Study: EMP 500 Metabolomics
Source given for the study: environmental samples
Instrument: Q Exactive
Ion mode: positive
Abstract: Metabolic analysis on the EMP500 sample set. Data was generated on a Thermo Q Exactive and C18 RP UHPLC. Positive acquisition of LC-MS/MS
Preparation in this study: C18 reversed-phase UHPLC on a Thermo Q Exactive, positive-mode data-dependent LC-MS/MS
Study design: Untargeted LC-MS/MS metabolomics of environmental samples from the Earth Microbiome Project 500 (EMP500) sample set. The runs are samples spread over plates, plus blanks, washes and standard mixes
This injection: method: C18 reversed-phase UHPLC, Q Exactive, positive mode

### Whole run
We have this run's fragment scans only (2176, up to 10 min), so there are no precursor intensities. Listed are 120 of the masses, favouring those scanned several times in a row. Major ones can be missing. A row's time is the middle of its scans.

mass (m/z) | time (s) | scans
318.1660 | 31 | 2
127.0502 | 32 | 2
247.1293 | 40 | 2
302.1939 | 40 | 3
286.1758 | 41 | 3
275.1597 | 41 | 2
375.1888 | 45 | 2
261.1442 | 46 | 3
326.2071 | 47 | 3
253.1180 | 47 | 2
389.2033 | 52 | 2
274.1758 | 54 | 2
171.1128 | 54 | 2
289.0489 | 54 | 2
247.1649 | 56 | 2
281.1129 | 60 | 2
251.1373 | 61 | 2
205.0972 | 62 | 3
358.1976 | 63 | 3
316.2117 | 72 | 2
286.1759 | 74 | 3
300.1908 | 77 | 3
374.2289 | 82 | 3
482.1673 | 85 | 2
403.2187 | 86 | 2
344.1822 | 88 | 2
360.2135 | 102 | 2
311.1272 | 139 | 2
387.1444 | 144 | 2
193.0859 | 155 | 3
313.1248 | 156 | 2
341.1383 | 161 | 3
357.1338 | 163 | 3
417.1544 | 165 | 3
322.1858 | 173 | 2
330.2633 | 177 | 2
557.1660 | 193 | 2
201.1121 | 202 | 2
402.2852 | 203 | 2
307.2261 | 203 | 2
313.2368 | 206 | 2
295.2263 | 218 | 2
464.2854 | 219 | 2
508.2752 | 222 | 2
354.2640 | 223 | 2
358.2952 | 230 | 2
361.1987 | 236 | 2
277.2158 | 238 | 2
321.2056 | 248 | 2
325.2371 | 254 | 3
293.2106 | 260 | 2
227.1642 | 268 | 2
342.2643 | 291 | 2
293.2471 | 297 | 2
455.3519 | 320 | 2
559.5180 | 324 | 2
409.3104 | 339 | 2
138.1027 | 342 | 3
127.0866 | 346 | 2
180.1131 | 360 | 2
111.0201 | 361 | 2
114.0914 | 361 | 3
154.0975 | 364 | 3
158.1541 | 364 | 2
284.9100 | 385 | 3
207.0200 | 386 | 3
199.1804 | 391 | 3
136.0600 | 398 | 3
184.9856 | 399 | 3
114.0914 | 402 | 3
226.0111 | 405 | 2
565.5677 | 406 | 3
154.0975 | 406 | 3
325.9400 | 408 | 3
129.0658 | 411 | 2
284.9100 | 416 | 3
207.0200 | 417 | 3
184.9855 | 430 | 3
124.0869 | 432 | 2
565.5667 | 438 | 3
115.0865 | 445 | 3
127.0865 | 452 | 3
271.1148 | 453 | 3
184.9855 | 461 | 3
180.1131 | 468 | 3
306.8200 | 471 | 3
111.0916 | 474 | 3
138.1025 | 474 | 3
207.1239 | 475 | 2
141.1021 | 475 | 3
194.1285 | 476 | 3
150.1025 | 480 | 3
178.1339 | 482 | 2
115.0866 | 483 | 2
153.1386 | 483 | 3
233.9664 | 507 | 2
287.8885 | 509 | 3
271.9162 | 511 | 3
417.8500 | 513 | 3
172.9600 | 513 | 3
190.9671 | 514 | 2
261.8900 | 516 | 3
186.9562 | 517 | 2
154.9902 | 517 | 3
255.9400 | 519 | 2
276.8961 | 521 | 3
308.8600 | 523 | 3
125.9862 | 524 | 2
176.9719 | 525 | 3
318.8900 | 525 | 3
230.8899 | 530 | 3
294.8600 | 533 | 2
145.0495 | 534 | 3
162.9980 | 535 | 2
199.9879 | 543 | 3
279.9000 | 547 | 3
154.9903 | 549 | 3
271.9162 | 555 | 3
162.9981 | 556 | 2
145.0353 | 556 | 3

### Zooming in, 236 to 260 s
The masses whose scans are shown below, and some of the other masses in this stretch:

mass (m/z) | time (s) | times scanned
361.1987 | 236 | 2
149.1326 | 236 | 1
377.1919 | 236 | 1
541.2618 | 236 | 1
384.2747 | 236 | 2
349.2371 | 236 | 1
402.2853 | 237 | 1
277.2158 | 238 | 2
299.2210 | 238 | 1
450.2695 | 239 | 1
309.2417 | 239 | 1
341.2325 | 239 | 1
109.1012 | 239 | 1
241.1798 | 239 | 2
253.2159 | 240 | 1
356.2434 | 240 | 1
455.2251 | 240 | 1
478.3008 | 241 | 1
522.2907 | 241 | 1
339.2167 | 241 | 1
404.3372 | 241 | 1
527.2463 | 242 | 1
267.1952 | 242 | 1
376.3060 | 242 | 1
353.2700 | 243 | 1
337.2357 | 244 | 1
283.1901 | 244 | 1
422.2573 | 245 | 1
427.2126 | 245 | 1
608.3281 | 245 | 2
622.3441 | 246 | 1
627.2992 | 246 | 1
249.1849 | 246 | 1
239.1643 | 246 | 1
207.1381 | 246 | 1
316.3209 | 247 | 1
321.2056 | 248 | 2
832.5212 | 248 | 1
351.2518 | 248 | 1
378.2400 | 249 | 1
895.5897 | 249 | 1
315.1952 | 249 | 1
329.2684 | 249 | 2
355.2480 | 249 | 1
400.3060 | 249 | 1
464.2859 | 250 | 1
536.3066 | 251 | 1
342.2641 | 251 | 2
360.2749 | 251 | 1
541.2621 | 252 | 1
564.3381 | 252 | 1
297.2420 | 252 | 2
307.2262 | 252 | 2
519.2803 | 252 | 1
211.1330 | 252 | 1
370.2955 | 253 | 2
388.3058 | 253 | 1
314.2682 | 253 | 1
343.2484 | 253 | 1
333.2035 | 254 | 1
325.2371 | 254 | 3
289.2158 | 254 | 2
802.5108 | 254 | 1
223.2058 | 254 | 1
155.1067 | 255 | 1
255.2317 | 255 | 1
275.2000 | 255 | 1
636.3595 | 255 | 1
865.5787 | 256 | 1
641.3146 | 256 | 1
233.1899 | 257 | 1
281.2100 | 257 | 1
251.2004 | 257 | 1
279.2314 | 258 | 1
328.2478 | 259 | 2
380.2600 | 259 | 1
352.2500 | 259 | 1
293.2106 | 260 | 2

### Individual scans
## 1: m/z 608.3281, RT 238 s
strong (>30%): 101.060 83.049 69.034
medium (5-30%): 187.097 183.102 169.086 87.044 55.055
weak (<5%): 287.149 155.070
C28H50NO13+; most likely C28H46O13 as [M+NH4]+. No structure assigned. Class: Carboxylic acids and derivatives.
Peaks: m/z 55.055 C4H7+ | m/z 69.034 C4H5O+ | m/z 83.049 C5H7O+ | m/z 87.044 C4H7O2+ | m/z 101.060 C5H9O2+ | m/z 155.070 C8H11O3+ | m/z 169.086 C9H13O3+ | m/z 183.102 C10H15O3+ | m/z 187.097 C9H15O4+

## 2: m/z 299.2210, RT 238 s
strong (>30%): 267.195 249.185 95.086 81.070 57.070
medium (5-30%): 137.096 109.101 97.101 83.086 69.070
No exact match. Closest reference: FA 18:2;O ([M+H]+ 297.2424), shifted by +1.9793 (+O -CH2). Formula C17H30O4, [M+H]+. Treat the relationship as a lead only.
Peaks: m/z 57.070 C4H9+ | m/z 69.070 C5H9+ | m/z 81.070 C6H9+ | m/z 83.086 C6H11+ | m/z 95.086 C7H11+ | m/z 97.101 C7H13+ | m/z 109.101 C8H13+ | m/z 137.096 C9H13O+

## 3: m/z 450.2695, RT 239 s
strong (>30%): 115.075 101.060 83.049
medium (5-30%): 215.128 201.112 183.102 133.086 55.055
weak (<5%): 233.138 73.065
C21H40NO9+; most likely C21H36O9 as [M+NH4]+. No structure assigned. Class: Carboxylic acids and derivatives.
Peaks: m/z 55.055 C4H7+ | m/z 73.065 C4H9O+ | m/z 83.049 C5H7O+ | m/z 101.060 C5H9O2+ | m/z 115.075 C6H11O2+ | m/z 133.086 C6H13O3+ | m/z 183.102 C10H15O3+ | m/z 201.112 C10H17O4+ | m/z 215.128 C11H19O4+ | m/z 233.138 C11H21O5+

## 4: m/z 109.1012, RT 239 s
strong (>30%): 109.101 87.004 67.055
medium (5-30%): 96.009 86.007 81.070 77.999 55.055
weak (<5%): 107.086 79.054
The ion is C8H13+.
Peaks: m/z 55.055 C4H7+ (loss of C4H6) | m/z 67.055 C5H7+ (loss of C3H6) | m/z 81.070 C6H9+ (loss of C2H4) | m/z 109.101 C8H13+ precursor

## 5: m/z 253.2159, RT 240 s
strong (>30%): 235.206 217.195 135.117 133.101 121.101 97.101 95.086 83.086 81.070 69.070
The ion is C16H29O2+. Class: Fatty Acyls.
Peaks: m/z 69.070 C5H9+ | m/z 81.070 C6H9+ | m/z 83.086 C6H11+ | m/z 95.086 C7H11+ | m/z 97.101 C7H13+ | m/z 121.101 C9H13+ | m/z 133.101 C10H13+ | m/z 135.117 C10H15+ | m/z 217.195 C16H25+ (loss of 2 H2O) | m/z 235.206 C16H27O+ (loss of H2O)

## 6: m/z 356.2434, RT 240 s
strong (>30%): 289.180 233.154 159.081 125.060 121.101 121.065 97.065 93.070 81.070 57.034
C19H34NO5+; most likely C19H30O5 as [M+NH4]+. No structure assigned.
Peaks: m/z 57.034 C3H5O+ | m/z 81.070 C6H9+ | m/z 93.070 C7H9+ | m/z 97.065 C6H9O+ | m/z 121.065 C8H9O+ | m/z 121.101 C9H13+ | m/z 125.060 C7H9O2+ | m/z 159.081 C11H11O+ | m/z 289.180 C18H25O3+

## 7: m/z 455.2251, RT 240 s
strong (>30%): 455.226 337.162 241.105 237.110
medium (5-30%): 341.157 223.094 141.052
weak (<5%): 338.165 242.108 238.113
Appears at about the same time as scan 3, and together they fit one molecule, C21H36O9, as [M+NH4]+ there and [M+Na]+ here. So this ion is probably C21H36NaO9+.
Peaks: m/z 141.052 C5H10NaO3+ | m/z 223.094 C10H16NaO4+ | m/z 237.110 C11H18NaO4+ | m/z 241.105 C10H18NaO5+ | m/z 337.162 C16H26NaO6+ | m/z 341.157 C15H26NaO7+ | m/z 455.226 C21H36NaO9+ precursor

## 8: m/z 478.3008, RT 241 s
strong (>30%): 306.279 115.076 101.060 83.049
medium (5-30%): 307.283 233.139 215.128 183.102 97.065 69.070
The ion is C23H44NO9+.
Peaks: m/z 69.070 C5H9+ | m/z 83.049 C5H7O+ | m/z 97.065 C6H9O+ | m/z 101.060 C5H9O2+ | m/z 115.076 C6H11O2+ | m/z 183.102 C10H15O3+ | m/z 215.128 C11H19O4+ | m/z 233.139 C11H21O5+ | m/z 306.279 C20H36NO+

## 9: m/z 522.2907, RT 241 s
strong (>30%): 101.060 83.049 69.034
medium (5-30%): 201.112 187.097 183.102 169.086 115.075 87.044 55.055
C24H44NO11+; most likely C24H40O11 as [M+NH4]+. No structure assigned. Class: Carboxylic acids and derivatives.
Peaks: m/z 55.055 C4H7+ | m/z 69.034 C4H5O+ | m/z 83.049 C5H7O+ | m/z 87.044 C4H7O2+ | m/z 101.060 C5H9O2+ | m/z 115.075 C6H11O2+ | m/z 169.086 C9H13O3+ | m/z 183.102 C10H15O3+ | m/z 187.097 C9H15O4+ | m/z 201.112 C10H17O4+

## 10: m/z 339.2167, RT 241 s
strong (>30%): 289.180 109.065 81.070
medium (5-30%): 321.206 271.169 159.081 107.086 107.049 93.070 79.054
Elutes with scan 6, and the two masses fit one molecule, C19H30O5, as [M+NH4]+ there and [M+H]+ here. The ion is then C19H31O5+.
Peaks: m/z 79.054 C6H7+ | m/z 81.070 C6H9+ | m/z 93.070 C7H9+ | m/z 107.049 C7H7O+ | m/z 107.086 C8H11+ | m/z 109.065 C7H9O+ | m/z 321.206 C19H29O4+ (loss of H2O)

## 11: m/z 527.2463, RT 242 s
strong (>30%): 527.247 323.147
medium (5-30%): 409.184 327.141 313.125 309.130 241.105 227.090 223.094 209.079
Comes out with scan 9, and together they fit one molecule, C24H40O11, as [M+NH4]+ there and [M+Na]+ here. The ion is then C24H40NaO11+.
Peaks: m/z 209.079 C9H14NaO4+ | m/z 223.094 C10H16NaO4+ | m/z 227.090 C9H16NaO5+ | m/z 241.105 C10H18NaO5+ | m/z 309.130 C14H22NaO6+ | m/z 313.125 C13H22NaO7+ | m/z 323.147 C15H24NaO6+ | m/z 327.141 C14H24NaO7+ | m/z 409.184 C19H30NaO8+ | m/z 527.247 C24H40NaO11+ precursor

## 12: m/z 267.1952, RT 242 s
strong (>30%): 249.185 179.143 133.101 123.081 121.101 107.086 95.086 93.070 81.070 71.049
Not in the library, but it fragments like FA 18:3;O offset by -28.0313 = -C2H4. Ion C16H27O3+, neutral C16H26O3. Most simply C2H4 fewer (chain two carbons shorter), position undetermined. The formula is firmer than the structure.
Peaks: m/z 71.049 C4H7O+ | m/z 81.070 C6H9+ | m/z 93.070 C7H9+ | m/z 95.086 C7H11+ | m/z 107.086 C8H11+ | m/z 121.101 C9H13+ | m/z 123.081 C8H11O+ | m/z 133.101 C10H13+ | m/z 179.143 C12H19O+ (loss of C4H8O2) | m/z 249.185 C16H25O2+ (loss of H2O)

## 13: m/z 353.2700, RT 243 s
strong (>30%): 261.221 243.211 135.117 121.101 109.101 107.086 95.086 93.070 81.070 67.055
A weak lead: MG 18:3, C21H36O4, [M+H]+.
Peaks: m/z 67.055 C5H7+ | m/z 81.070 C6H9+ | m/z 93.070 C7H9+ | m/z 95.086 C7H11+ | m/z 107.086 C8H11+ | m/z 109.101 C8H13+ | m/z 121.101 C9H13+ | m/z 135.117 C10H15+ | m/z 243.211 C18H27+ | m/z 261.221 C18H29O+ (loss of C3H8O3)

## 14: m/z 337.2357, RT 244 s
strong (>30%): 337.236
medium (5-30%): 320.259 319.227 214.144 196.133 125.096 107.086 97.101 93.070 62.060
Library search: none. No formula scored well. By mass alone: 125.096 C8H13O+, 107.086 C8H11+, 97.101 C7H13+, 93.070 C7H9+, 62.060 C2H8NO+.

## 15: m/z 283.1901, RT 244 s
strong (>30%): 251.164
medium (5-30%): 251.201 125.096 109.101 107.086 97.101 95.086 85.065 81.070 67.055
C16H27O4+; most likely C16H26O4 as [M+H]+. No structure assigned. A better scan would help confirm this.
Peaks: m/z 67.055 C5H7+ | m/z 81.070 C6H9+ | m/z 85.065 C5H9O+ | m/z 95.086 C7H11+ | m/z 97.101 C7H13+ | m/z 107.086 C8H11+ | m/z 109.101 C8H13+ | m/z 125.096 C8H13O+ | m/z 251.164 C15H23O3+ (loss of CH4O)

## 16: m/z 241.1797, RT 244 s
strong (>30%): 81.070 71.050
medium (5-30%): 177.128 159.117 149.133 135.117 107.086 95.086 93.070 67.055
The ion is C14H25O3+.
Peaks: m/z 67.055 C5H7+ | m/z 71.050 C4H7O+ | m/z 81.070 C6H9+ | m/z 93.070 C7H9+ | m/z 95.086 C7H11+ | m/z 107.086 C8H11+ | m/z 135.117 C10H15+ | m/z 149.133 C11H17+ (loss of C3H8O3) | m/z 159.117 C12H15+ | m/z 177.128 C12H17O+

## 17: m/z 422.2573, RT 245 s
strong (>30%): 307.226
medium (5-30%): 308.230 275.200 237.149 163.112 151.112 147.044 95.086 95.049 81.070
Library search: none. Candidate ion formulas, none certain: C20H40NO6S+, score 0.36. By mass alone: 163.112 C11H15O+, 151.112 C10H15O+, 95.086 C7H11+, 95.049 C6H7O+, 81.070 C6H9+.

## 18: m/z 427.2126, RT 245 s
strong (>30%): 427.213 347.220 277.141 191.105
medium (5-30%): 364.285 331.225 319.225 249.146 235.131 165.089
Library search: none. No formula scored well.

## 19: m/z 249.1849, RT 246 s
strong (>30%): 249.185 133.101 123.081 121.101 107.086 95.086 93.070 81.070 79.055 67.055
The ion is C16H25O2+.
Peaks: m/z 67.055 C5H7+ | m/z 79.055 C6H7+ | m/z 81.070 C6H9+ | m/z 93.070 C7H9+ | m/z 95.086 C7H11+ | m/z 107.086 C8H11+ | m/z 121.101 C9H13+ | m/z 123.081 C8H11O+ | m/z 133.101 C10H13+ | m/z 249.185 C16H25O2+ precursor

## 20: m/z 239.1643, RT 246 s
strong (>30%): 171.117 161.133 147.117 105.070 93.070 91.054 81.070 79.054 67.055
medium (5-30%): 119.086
C14H23O3+; most likely C14H22O3 as [M+H]+. No structure assigned.
Peaks: m/z 67.055 C5H7+ | m/z 79.054 C6H7+ | m/z 81.070 C6H9+ | m/z 91.054 C7H7+ | m/z 93.070 C7H9+ | m/z 105.070 C8H9+ | m/z 119.086 C9H11+ | m/z 147.117 C11H15+ (loss of C3H8O3) | m/z 161.133 C12H17+ (loss of C2H6O3) | m/z 171.117 C13H15+

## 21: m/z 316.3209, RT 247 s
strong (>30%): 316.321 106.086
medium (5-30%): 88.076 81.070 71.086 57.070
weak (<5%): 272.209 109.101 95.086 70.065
The ion is C19H42NO2+. Class: Fatty Acyls.
Peaks: m/z 57.070 C4H9+ | m/z 71.086 C5H11+ | m/z 81.070 C6H9+ | m/z 95.086 C7H11+ | m/z 109.101 C8H13+ | m/z 316.321 C19H42NO2+ precursor

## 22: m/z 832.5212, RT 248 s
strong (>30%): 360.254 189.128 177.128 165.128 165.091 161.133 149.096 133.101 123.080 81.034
Tentative composition C46H74NO12+.
Peaks: m/z 81.034 C5H5O+ | m/z 123.080 C8H11O+ | m/z 133.101 C10H13+ | m/z 149.096 C10H13O+ | m/z 161.133 C12H17+ | m/z 165.091 C10H13O2+ | m/z 165.128 C11H17O+ | m/z 177.128 C12H17O+ | m/z 189.128 C13H17O+ | m/z 360.254 C22H34NO3+

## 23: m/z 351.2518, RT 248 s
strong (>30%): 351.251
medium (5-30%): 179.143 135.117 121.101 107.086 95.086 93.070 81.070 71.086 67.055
The ion is C21H35O4+.
Peaks: m/z 67.055 C5H7+ | m/z 71.086 C5H11+ | m/z 81.070 C6H9+ | m/z 93.070 C7H9+ | m/z 95.086 C7H11+ | m/z 107.086 C8H11+ | m/z 121.101 C9H13+ | m/z 135.117 C10H15+ | m/z 179.143 C12H19O+ | m/z 351.251 C21H35O4+ precursor

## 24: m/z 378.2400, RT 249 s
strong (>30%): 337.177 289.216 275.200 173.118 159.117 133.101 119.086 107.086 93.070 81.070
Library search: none. Candidate ion formulas, none certain: C18H37NO5P+, score 0.26. By mass alone: 173.118 C9H17O3+, 159.117 C12H15+, 133.101 C10H13+, 119.086 C9H11+, 107.086 C8H11+, 93.070 C7H9+, 81.070 C6H9+.

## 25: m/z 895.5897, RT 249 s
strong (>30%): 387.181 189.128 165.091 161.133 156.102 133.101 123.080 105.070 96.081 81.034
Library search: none. No formula scored well. By mass alone: 161.133 C12H17+, 156.102 C8H14NO2+, 133.101 C10H13+, 105.070 C8H9+, 96.081 C6H10N+, 81.034 C5H5O+.

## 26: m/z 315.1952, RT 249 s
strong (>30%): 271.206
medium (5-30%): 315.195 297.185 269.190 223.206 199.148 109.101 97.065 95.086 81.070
The ion is C20H27O3+.
Peaks: m/z 81.070 C6H9+ | m/z 95.086 C7H11+ | m/z 97.065 C6H9O+ | m/z 109.101 C8H13+ | m/z 199.148 C15H19+ | m/z 269.190 C19H25O+ (loss of CH2O2) | m/z 271.206 C19H27O+ (loss of CO2) | m/z 297.185 C20H25O2+ (loss of H2O) | m/z 315.195 C20H27O3+ precursor

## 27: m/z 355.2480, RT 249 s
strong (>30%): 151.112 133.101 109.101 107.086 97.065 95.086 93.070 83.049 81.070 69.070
C20H35O5+; most likely C20H34O5 as [M+H]+. No structure assigned.
Peaks: m/z 69.070 C5H9+ | m/z 81.070 C6H9+ | m/z 83.049 C5H7O+ | m/z 93.070 C7H9+ | m/z 95.086 C7H11+ | m/z 97.065 C6H9O+ | m/z 107.086 C8H11+ | m/z 109.101 C8H13+ | m/z 133.101 C10H13+ | m/z 151.112 C10H15O+

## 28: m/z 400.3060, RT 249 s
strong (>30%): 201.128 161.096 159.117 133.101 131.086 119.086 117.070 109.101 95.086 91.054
The ion is C22H42NO5+. Class: Fatty Acyls.
Peaks: m/z 91.054 C7H7+ | m/z 95.086 C7H11+ | m/z 109.101 C8H13+ | m/z 117.070 C9H9+ | m/z 119.086 C9H11+ | m/z 131.086 C10H11+ | m/z 133.101 C10H13+ | m/z 159.117 C12H15+ | m/z 161.096 C11H13O+ | m/z 201.128 C14H17O+

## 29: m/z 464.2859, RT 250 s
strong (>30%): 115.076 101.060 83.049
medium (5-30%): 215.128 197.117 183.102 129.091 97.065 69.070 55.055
[M+NH4]+ of C22H38O9; a weak lead is CCCCC(O)CC(=O)OC(CCC)CC(=O)OC(CC)CC(=O)OC(C)CC(=O)O or something close to it.
Peaks: m/z 55.055 C4H7+ | m/z 69.070 C5H9+ | m/z 83.049 C5H7O+ | m/z 97.065 C6H9O+ | m/z 101.060 C5H9O2+ | m/z 115.076 C6H11O2+ | m/z 129.091 C7H13O2+ | m/z 183.102 C10H15O3+ | m/z 197.117 C11H17O3+ | m/z 215.128 C11H19O4+

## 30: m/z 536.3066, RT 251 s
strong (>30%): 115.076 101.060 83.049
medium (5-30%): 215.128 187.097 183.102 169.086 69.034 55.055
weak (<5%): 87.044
C25H46NO11+; most likely C25H42O11 as [M+NH4]+. No structure assigned. Class: Carboxylic acids and derivatives.
Peaks: m/z 55.055 C4H7+ | m/z 69.034 C4H5O+ | m/z 83.049 C5H7O+ | m/z 87.044 C4H7O2+ | m/z 101.060 C5H9O2+ | m/z 115.076 C6H11O2+ | m/z 169.086 C9H13O3+ | m/z 183.102 C10H15O3+ | m/z 187.097 C9H15O4+ | m/z 215.128 C11H19O4+

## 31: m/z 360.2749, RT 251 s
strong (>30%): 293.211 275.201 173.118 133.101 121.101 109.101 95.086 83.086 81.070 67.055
A weak lead: FA 18:2;O3 methyl ester, C19H34O5, [M+NH4]+.
Peaks: m/z 67.055 C5H7+ | m/z 81.070 C6H9+ | m/z 83.086 C6H11+ | m/z 95.086 C7H11+ | m/z 109.101 C8H13+ | m/z 121.101 C9H13+ | m/z 133.101 C10H13+ | m/z 173.118 C9H17O3+ | m/z 275.201 C18H27O2+ | m/z 293.211 C18H29O3+

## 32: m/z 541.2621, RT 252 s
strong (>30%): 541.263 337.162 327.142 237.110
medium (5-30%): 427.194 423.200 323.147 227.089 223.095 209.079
Comes out with scan 30, and the two masses fit one molecule, C25H42O11, as [M+NH4]+ there and [M+Na]+ here. That would make the ion C25H42NaO11+.
Peaks: m/z 209.079 C9H14NaO4+ | m/z 223.095 C10H16NaO4+ | m/z 227.089 C9H16NaO5+ | m/z 237.110 C11H18NaO4+ | m/z 323.147 C15H24NaO6+ | m/z 327.142 C14H24NaO7+ | m/z 337.162 C16H26NaO6+ | m/z 427.194 C19H32NaO9+ | m/z 541.263 C25H42NaO11+ precursor

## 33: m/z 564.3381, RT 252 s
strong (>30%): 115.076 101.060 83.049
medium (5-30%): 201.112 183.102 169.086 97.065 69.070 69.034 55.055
C27H50NO11+; most likely C27H46O11 as [M+NH4]+. No structure assigned. Class: Carboxylic acids and derivatives.
Peaks: m/z 55.055 C4H7+ | m/z 69.034 C4H5O+ | m/z 69.070 C5H9+ | m/z 83.049 C5H7O+ | m/z 97.065 C6H9O+ | m/z 101.060 C5H9O2+ | m/z 115.076 C6H11O2+ | m/z 169.086 C9H13O3+ | m/z 183.102 C10H15O3+ | m/z 201.112 C10H17O4+

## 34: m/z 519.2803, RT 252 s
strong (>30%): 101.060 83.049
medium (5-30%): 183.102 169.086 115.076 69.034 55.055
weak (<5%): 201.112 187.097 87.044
Comes out with scan 30, and the two masses fit one molecule, C25H42O11, as [M+NH4]+ there and [M+H]+ here. That would make the ion C25H43O11+.
Peaks: m/z 55.055 C4H7+ | m/z 69.034 C4H5O+ | m/z 83.049 C5H7O+ | m/z 87.044 C4H7O2+ | m/z 101.060 C5H9O2+ | m/z 115.076 C6H11O2+ | m/z 169.086 C9H13O3+ | m/z 183.102 C10H15O3+

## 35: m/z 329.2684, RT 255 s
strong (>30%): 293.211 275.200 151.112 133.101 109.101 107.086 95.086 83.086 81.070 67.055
C19H37O4+; most likely C19H36O4 as [M+H]+. No structure assigned.
Peaks: m/z 67.055 C5H7+ | m/z 81.070 C6H9+ | m/z 83.086 C6H11+ | m/z 95.086 C7H11+ | m/z 107.086 C8H11+ | m/z 109.101 C8H13+ | m/z 133.101 C10H13+ | m/z 151.112 C10H15O+

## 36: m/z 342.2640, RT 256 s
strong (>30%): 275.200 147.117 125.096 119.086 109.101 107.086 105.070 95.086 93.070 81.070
The ion is C19H36NO4+.
Peaks: m/z 81.070 C6H9+ | m/z 93.070 C7H9+ | m/z 95.086 C7H11+ | m/z 105.070 C8H9+ | m/z 107.086 C8H11+ | m/z 109.101 C8H13+ | m/z 119.086 C9H11+ | m/z 125.096 C8H13O+ | m/z 147.117 C11H15+ | m/z 275.200 C18H27O2+

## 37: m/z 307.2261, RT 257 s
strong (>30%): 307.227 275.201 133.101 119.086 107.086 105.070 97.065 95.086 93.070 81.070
The ion is C19H31O3+.
Peaks: m/z 81.070 C6H9+ | m/z 93.070 C7H9+ | m/z 95.086 C7H11+ | m/z 97.065 C6H9O+ | m/z 105.070 C8H9+ | m/z 107.086 C8H11+ | m/z 119.086 C9H11+ | m/z 133.101 C10H13+ | m/z 275.201 C18H27O2+ (loss of CH4O) | m/z 307.227 C19H31O3+ precursor

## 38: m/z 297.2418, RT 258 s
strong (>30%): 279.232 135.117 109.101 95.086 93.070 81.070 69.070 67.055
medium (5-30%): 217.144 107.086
The ion is C18H33O3+.
Peaks: m/z 67.055 C5H7+ | m/z 69.070 C5H9+ | m/z 81.070 C6H9+ | m/z 93.070 C7H9+ | m/z 95.086 C7H11+ | m/z 107.086 C8H11+ | m/z 109.101 C8H13+ | m/z 135.117 C10H15+ | m/z 279.232 C18H31O2+ (loss of H2O)

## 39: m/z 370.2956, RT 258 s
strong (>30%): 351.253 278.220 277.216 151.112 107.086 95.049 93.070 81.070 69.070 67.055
The ion is C21H40NO4+.
Peaks: m/z 67.055 C5H7+ | m/z 69.070 C5H9+ | m/z 81.070 C6H9+ | m/z 93.070 C7H9+ | m/z 95.049 C6H7O+ | m/z 107.086 C8H11+ | m/z 151.112 C10H15O+ | m/z 277.216 C18H29O2+

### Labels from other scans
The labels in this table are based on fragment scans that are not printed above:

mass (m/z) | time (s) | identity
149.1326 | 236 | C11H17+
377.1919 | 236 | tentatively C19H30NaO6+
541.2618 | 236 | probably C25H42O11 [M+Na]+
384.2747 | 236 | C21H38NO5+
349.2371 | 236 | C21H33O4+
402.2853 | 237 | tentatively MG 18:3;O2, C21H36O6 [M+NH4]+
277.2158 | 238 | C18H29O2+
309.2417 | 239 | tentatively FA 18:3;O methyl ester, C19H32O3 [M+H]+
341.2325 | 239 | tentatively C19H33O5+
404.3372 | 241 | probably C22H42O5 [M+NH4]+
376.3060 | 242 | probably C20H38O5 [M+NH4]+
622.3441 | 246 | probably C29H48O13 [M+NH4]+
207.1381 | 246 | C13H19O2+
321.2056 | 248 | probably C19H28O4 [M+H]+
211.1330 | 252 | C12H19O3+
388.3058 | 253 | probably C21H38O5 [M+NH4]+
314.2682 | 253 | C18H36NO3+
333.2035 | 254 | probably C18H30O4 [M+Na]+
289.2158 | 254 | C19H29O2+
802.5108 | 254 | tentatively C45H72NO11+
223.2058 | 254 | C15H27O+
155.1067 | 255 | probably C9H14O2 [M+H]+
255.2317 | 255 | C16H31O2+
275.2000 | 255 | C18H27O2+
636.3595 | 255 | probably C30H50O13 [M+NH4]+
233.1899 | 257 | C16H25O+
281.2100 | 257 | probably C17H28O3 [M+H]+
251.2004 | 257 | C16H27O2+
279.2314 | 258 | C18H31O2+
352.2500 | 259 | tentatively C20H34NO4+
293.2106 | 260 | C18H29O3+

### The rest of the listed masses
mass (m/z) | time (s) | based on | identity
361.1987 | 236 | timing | probably [M+Na]+ of the molecule that gives 356.2434 (C19H30O5)
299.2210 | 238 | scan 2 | probably C17H30O4 [M+H]+
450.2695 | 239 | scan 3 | probably C21H36O9 [M+NH4]+
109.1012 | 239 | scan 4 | C8H13+
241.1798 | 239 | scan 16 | C14H25O3+
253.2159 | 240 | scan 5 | C16H29O2+
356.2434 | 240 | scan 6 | probably C19H30O5 [M+NH4]+
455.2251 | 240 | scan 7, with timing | probably [M+Na]+ of the molecule that gives 450.2695 (C21H36O9)
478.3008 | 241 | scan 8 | C23H44NO9+
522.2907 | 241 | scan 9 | probably C24H40O11 [M+NH4]+
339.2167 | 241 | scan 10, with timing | probably [M+H]+ of the molecule that gives 356.2434 (C19H30O5)
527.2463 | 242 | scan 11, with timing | probably [M+Na]+ of the molecule that gives 522.2907 (C24H40O11)
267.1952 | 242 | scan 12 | C16H27O3+
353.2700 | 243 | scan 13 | tentatively MG 18:3, C21H36O4 [M+H]+
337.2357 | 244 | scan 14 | no label
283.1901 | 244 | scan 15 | probably C16H26O4 [M+H]+
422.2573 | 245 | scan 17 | no label
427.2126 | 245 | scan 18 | no label
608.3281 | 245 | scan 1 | probably C28H46O13 [M+NH4]+
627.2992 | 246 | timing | probably [M+Na]+ of the molecule that gives 622.3441 (C29H48O13)
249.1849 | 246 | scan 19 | C16H25O2+
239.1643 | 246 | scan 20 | probably C14H22O3 [M+H]+
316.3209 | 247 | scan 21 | C19H42NO2+
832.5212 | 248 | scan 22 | tentatively C46H74NO12+
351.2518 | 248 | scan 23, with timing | C21H35O4+, though it may just be [M+Na]+ of the molecule that gives 329.2684 (C19H36O4)
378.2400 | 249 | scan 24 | no label
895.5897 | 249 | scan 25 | no label
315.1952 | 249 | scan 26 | C20H27O3+
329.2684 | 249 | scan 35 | probably C19H36O4 [M+H]+
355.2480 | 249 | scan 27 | probably C20H34O5 [M+H]+
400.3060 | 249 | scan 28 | C22H42NO5+
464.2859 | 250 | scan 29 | tentatively CCCCC(O)CC(=O)OC(CCC)CC(=O)OC(CC)CC(=O)OC(C)CC(=O)O or an isomer, C22H38O9 [M+NH4]+
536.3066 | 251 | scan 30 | probably C25H42O11 [M+NH4]+
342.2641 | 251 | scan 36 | C19H36NO4+
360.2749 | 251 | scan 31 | tentatively FA 18:2;O3 methyl ester, C19H34O5 [M+NH4]+
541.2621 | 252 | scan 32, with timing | probably [M+Na]+ of the molecule that gives 536.3066 (C25H42O11)
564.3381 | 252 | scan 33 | probably C27H46O11 [M+NH4]+
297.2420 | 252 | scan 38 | C18H33O3+
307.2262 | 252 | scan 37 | C19H31O3+
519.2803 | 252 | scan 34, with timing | probably [M+H]+ of the molecule that gives 536.3066 (C25H42O11)
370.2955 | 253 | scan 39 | C21H40NO4+
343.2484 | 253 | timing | probably [M+H]+ of the molecule that gives 360.2749 (tentatively FA 18:2;O3 methyl ester)
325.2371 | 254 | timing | probably [M+H-H2O]+ of the molecule that gives 360.2749 (tentatively FA 18:2;O3 methyl ester)
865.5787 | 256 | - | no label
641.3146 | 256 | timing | probably [M+Na]+ of the molecule that gives 636.3595 (C30H50O13)
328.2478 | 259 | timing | probably [M+NH4]+ of the molecule that gives 333.2035 (C18H30O4)
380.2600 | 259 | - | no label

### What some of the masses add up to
- At 239 s, 2 masses probably come from one molecule, C21H36O9: 450.2695 [M+NH4]+ and 455.2251 [M+Na]+.
- At 240 s, 3 masses probably come from one molecule, C19H30O5: 356.2434 [M+NH4]+, 339.2167 [M+H]+ and 361.1987 [M+Na]+.
- At 241 s, 2 masses probably come from one molecule, C24H40O11: 522.2907 [M+NH4]+ and 527.2463 [M+Na]+.
- At 246 s, 2 masses probably come from one molecule, C29H48O13: 622.3441 [M+NH4]+ and 627.2992 [M+Na]+.
- At 251 s, 3 masses probably come from one molecule, C25H42O11: 536.3066 [M+NH4]+, 519.2803 [M+H]+ and 541.2621 [M+Na]+.
- At 251 s, 3 masses probably come from one molecule, tentatively FA 18:2;O3 methyl ester (C19H34O5): 360.2749 [M+NH4]+, 343.2484 [M+H]+ and 325.2371 [M+H-H2O]+.
- At 254 s, 2 masses probably come from one molecule, C18H30O4: 333.2035 [M+Na]+ and 328.2478 [M+NH4]+.
- At 255 s, 2 masses probably come from one molecule, C30H50O13: 636.3595 [M+NH4]+ and 641.3146 [M+Na]+.